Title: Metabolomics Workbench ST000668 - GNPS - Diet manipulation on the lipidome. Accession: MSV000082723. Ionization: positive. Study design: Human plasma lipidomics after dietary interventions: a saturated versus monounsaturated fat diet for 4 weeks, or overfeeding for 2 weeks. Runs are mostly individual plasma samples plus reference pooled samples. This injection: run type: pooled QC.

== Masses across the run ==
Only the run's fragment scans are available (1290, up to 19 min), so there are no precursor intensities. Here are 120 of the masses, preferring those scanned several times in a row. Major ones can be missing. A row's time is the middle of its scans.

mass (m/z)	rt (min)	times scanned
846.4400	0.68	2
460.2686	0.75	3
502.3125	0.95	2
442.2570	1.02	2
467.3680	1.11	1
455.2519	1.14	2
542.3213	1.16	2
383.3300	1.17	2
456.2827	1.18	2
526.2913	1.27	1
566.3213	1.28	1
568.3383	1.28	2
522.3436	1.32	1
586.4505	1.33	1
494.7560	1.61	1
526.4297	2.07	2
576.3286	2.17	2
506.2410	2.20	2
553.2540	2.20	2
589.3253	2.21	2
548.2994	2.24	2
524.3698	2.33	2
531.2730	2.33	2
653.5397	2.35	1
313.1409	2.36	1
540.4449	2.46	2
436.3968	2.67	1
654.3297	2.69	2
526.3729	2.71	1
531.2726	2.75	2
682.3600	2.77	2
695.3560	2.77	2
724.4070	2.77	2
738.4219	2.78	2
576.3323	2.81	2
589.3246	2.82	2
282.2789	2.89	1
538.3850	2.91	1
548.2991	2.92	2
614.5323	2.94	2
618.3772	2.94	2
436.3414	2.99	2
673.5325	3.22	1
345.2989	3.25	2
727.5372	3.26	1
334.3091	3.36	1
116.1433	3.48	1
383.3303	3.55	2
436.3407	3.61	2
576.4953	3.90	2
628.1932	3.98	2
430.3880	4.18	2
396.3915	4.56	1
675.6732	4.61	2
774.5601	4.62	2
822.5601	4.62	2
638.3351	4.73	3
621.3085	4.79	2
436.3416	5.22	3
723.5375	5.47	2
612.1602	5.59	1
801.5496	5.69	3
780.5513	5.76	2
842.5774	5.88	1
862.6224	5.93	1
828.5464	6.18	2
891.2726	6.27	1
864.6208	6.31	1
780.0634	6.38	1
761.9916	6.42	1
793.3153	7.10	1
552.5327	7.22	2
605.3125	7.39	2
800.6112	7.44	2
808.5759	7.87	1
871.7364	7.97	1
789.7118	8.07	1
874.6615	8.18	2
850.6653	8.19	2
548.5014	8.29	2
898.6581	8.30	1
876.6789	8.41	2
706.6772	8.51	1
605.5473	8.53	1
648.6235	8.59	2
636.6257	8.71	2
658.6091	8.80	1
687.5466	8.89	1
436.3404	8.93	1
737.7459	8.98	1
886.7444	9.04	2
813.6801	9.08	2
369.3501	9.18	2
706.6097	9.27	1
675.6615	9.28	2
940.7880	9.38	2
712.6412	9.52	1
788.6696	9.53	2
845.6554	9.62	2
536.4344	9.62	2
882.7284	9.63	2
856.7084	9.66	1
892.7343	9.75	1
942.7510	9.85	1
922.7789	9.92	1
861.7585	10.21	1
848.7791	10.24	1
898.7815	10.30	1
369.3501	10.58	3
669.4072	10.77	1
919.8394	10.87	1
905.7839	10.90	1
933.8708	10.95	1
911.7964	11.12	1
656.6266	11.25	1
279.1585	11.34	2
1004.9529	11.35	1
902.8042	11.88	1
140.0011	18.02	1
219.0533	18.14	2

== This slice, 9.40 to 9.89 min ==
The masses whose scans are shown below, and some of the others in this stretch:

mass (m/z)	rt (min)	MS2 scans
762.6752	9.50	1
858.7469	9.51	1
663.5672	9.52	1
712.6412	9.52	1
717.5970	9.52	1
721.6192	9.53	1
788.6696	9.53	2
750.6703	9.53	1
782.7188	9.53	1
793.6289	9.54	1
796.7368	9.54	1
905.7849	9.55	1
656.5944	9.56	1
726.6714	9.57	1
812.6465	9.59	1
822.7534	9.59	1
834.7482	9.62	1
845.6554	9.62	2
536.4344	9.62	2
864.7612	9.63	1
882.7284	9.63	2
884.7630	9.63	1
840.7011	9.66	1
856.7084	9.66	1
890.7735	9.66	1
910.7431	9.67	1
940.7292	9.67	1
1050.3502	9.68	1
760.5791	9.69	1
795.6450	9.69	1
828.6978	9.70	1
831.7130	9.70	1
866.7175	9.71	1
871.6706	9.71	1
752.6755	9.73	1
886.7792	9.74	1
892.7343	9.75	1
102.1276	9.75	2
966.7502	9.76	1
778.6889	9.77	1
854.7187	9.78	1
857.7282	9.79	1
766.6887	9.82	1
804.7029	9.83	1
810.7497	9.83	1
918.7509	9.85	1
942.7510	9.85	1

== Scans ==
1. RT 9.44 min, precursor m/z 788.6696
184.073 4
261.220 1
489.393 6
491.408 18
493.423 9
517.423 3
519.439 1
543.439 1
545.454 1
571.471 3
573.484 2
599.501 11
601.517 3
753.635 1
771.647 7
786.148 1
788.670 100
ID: Lipid: TG 46:4 (C49H86O6, [M+NH4]+). Only the total of carbons and double bonds is known.
Peak assignments: 261.220 C18H29O+; 489.393 C31H53O4+; 491.408 C31H55O4+; 493.423 C31H57O4+; 517.423 C33H57O4+; 519.439 C33H59O4+; 543.439 C35H59O4+; 545.454 C35H61O4+; 571.471 C37H63O4+; 573.484 C37H65O4+; 599.501 C39H67O4+; 601.517 C39H69O4+; 753.635 C49H85O5+; 771.647 C49H87O6+; 788.670 precursor

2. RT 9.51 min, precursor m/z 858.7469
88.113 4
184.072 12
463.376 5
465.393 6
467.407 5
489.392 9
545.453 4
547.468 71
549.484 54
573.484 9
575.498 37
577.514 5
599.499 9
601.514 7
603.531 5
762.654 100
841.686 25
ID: Level 3: TG 51:4 | C54H96O6 | [M+NH4]+. Only the total of carbons and double bonds is known.
Peak assignments: 88.113 C5H14N+; 463.376 C29H51O4+; 465.393 C29H53O4+; 467.407 C29H55O4+; 489.392 C31H53O4+; 545.453 C35H61O4+; 547.468 C35H63O4+; 549.484 C35H65O4+; 573.484 C37H65O4+; 575.498 C37H67O4+; 577.514 C37H69O4+; 599.499 C39H67O4+; 601.514 C39H69O4+; 603.531 C39H71O4+

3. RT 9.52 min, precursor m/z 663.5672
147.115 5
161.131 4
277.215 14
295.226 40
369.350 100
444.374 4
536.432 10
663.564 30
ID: Likely formula C45H74O3 ([M+H]+, ion C45H75O3+). Confidence 0.99.
Candidates for C45H74O3 [M+H]+, with the chance of each: CCCCCc1oc(CCCCCCC(=O)OC2CCC3(C)C(=CCC4C3CCC3(C)C(C(C)CCCC(C)C)CCC43)C2)c(C)c1C: 14%; something else: 86%
Peak assignments: 161.131 C12H17+; 277.215 C18H29O2+; 295.226 C18H31O3+; 369.350 C27H45+; 663.564 precursor

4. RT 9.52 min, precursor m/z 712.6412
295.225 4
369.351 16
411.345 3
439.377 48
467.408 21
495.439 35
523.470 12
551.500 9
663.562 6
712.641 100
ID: [M+NH4]+ of TG 40:0, C43H82O6 (rule-based lipid annotation). Only the total of carbons and double bonds is known.
Peak assignments: 295.225 C18H31O3+; 369.351 C27H45+; 411.345 C25H47O4+; 439.377 C27H51O4+; 467.408 C29H55O4+; 495.439 C31H59O4+; 523.470 C33H63O4+; 551.500 C35H67O4+; 712.641 precursor

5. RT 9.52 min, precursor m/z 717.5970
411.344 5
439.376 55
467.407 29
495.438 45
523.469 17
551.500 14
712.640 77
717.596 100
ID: Appears at about the same time as scan 4, and together they fit one molecule, C43H82O6, as [M+NH4]+ there and [M+Na]+ here. So this ion is probably C43H82NaO6+.

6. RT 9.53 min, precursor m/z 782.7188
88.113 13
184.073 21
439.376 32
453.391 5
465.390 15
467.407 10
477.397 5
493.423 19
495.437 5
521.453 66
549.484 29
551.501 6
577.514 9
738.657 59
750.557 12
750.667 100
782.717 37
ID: Ion formula C48H96NO6+; adduct and structure open. A better scan would help confirm this. Confidence 0.92.
Peak assignments: 439.376 C27H51O4+; 453.391 C28H53O4+; 467.407 C29H55O4+; 495.437 C31H59O4+; 551.501 C35H67O4+; 738.657 C45H88NO6+; 782.717 precursor

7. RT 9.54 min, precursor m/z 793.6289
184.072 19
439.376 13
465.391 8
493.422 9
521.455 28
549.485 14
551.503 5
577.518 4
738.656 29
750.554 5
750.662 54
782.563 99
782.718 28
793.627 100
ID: Comes out with scan 1, and together they fit one molecule, C49H86O6, as [M+NH4]+ there and [M+Na]+ here. The ion is then C49H86NaO6+.

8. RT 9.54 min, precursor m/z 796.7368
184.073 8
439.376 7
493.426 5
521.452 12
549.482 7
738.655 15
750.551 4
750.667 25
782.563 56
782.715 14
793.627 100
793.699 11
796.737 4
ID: Ion formula probably C49H98NO6+. Some main peaks are unassigned, so the spectrum may be mixed.

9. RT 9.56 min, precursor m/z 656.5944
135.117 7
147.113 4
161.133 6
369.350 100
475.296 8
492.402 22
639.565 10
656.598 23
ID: Likely formula C43H74O3 ([M+NH4]+, ion C43H78NO3+). Confidence 0.72.
Peak assignments: 135.117 C10H15+; 161.133 C12H17+; 369.350 C27H45+; 639.565 C43H75O3+; 656.598 precursor

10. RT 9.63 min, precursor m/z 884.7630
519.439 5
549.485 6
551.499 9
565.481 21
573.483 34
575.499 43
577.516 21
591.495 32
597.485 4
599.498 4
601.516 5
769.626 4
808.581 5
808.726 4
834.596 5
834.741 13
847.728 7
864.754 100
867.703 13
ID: Lipid: TG 53:5 (C56H98O6, [M+NH4]+). Sum composition; the individual chains are not resolved.
Peak assignments: 519.439 C33H59O4+; 549.485 C35H65O4+; 551.499 C35H67O4+; 565.481 C35H65O5+; 573.483 C37H65O4+; 575.499 C37H67O4+; 577.516 C37H69O4+; 591.495 C37H67O5+; 597.485 C39H65O4+; 599.498 C39H67O4+; 601.516 C39H69O4+

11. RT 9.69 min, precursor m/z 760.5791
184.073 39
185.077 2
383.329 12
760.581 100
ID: Lipid: PC 34:1 (C42H82NO8P, [M+H]+).
Peak assignments: 184.073 C5H15NO4P+; 383.329 C27H43O+; 760.581 precursor

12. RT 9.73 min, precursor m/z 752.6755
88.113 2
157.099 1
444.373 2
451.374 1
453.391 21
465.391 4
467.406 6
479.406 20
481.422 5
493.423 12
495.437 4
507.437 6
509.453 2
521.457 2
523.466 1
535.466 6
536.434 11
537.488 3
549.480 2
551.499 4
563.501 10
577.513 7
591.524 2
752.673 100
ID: Ion formula C46H90NO6+; adduct and structure open. Confidence 1.00.
Peak assignments: 451.374 C28H51O4+; 453.391 C28H53O4+; 465.391 C29H53O4+; 467.406 C29H55O4+; 479.406 C30H55O4+; 481.422 C30H57O4+; 493.423 C31H57O4+; 495.437 C31H59O4+; 507.437 C32H59O4+; 509.453 C32H61O4+; 521.457 C33H61O4+; 537.488 C34H65O4+; 551.499 C35H67O4+; 563.501 C36H67O4+; 752.673 precursor

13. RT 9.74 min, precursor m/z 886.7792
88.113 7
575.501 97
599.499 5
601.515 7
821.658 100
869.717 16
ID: triacylglycerol; TG 53:4; C56H100O6; [M+NH4]+.
Peak assignments: 88.113 C5H14N+; 575.501 C37H67O4+; 599.499 C39H67O4+; 601.515 C39H69O4+

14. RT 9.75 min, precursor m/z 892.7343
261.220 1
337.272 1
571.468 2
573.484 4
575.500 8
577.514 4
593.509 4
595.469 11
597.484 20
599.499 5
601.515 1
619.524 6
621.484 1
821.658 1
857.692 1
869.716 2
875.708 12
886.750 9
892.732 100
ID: triacylglycerol; TG 54:8; C57H94O6; [M+NH4]+.
Peak assignments: 261.220 C18H29O+; 337.272 C21H37O3+; 571.468 C37H63O4+; 573.484 C37H65O4+; 575.500 C37H67O4+; 577.514 C37H69O4+; 593.509 C37H69O5+; 595.469 C39H63O4+; 597.484 C39H65O4+; 599.499 C39H67O4+; 601.515 C39H69O4+; 619.524 C39H71O5+; 621.484 C41H65O4+; 821.658 C53H89O6+; 875.708 C57H95O6+; 892.732 precursor

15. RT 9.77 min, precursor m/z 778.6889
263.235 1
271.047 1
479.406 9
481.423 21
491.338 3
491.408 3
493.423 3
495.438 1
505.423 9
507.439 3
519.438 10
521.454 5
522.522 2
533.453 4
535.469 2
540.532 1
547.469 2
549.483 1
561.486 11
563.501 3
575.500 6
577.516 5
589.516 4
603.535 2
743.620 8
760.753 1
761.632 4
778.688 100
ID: triacylglycerol; TG 45:2; C48H88O6; [M+NH4]+. Only the total of carbons and double bonds is known.
Peak assignments: 263.235 C18H31O+; 479.406 C30H55O4+; 481.423 C30H57O4+; 491.408 C31H55O4+; 493.423 C31H57O4+; 495.438 C31H59O4+; 505.423 C32H57O4+; 507.439 C32H59O4+; 519.438 C33H59O4+; 521.454 C33H61O4+; 522.522 C34H68NO2+; 533.453 C34H61O4+; 535.469 C34H63O4+; 540.532 C34H70NO3+; 547.469 C35H63O4+; 549.483 C35H65O4+; 561.486 C36H65O4+; 563.501 C36H67O4+; 575.500 C37H67O4+; 577.516 C37H69O4+; 589.516 C38H69O4+; 603.535 C39H71O4+; 778.688 precursor

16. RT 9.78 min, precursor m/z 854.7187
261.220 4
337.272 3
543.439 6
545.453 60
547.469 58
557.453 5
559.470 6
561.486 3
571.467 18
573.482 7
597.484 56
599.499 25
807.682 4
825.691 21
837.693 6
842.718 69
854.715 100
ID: Ion formula C54H96NO6+; adduct and structure open. Confidence 0.99. Class: Glycerolipids.
Peak assignments: 261.220 C18H29O+; 337.272 C21H37O3+; 543.439 C35H59O4+; 545.453 C35H61O4+; 547.469 C35H63O4+; 557.453 C36H61O4+; 559.470 C36H63O4+; 561.486 C36H65O4+; 571.467 C37H63O4+; 573.482 C37H65O4+; 597.484 C39H65O4+; 599.499 C39H67O4+; 807.682 C53H91O5+; 825.691 C53H93O6+; 837.693 C54H93O6+; 854.715 precursor

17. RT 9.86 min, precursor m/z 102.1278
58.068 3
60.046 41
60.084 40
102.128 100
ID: Ion formula probably C6H16N+.

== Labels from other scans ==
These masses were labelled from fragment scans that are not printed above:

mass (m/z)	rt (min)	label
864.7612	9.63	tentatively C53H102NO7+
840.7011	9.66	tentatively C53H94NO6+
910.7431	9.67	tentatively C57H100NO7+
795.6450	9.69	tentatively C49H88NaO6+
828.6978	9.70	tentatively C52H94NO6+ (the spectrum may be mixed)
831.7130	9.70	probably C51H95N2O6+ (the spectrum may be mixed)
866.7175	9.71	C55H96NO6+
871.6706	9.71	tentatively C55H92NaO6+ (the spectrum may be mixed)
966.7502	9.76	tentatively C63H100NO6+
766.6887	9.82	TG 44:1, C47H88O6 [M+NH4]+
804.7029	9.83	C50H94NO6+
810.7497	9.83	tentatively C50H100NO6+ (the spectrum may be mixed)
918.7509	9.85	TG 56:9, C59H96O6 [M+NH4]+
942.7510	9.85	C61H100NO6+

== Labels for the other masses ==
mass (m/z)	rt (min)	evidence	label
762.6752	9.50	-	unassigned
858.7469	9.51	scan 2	TG 51:4, C54H96O6 [M+NH4]+
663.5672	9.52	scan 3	probably C45H74O3 [M+H]+
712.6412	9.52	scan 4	TG 40:0, C43H82O6 [M+NH4]+
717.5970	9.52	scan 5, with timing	probably [M+Na]+ of the molecule that gives 712.6412 (TG 40:0)
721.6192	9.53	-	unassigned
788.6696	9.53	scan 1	TG 46:4, C49H86O6 [M+NH4]+
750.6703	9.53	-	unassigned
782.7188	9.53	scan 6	probably C48H96NO6+
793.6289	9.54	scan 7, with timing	probably [M+Na]+ of the molecule that gives 788.6696 (TG 46:4)
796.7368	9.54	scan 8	tentatively C49H98NO6+ (the spectrum may be mixed)
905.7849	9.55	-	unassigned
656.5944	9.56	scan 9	probably C43H74O3 [M+NH4]+
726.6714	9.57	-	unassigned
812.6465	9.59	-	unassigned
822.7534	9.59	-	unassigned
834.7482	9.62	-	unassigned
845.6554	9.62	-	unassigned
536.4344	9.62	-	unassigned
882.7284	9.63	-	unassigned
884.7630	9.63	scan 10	TG 53:5, C56H98O6 [M+NH4]+
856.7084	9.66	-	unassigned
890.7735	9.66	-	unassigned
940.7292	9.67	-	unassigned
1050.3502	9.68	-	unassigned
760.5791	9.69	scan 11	PC 34:1, C42H82NO8P [M+H]+
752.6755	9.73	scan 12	C46H90NO6+
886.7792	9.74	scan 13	TG 53:4, C56H100O6 [M+NH4]+
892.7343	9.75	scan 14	TG 54:8, C57H94O6 [M+NH4]+
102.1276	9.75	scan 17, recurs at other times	tentatively C6H16N+ (perhaps background, or a peak's tail)
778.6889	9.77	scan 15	TG 45:2, C48H88O6 [M+NH4]+
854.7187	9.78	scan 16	C54H96NO6+
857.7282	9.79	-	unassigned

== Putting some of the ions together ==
- At 9.52 min, 2 masses probably come from one molecule, TG 40:0 (C43H82O6): 712.6412 [M+NH4]+ and 717.5970 [M+Na]+.
- At 9.53 min, 2 masses probably come from one molecule, TG 46:4 (C49H86O6): 788.6696 [M+NH4]+ and 793.6289 [M+Na]+.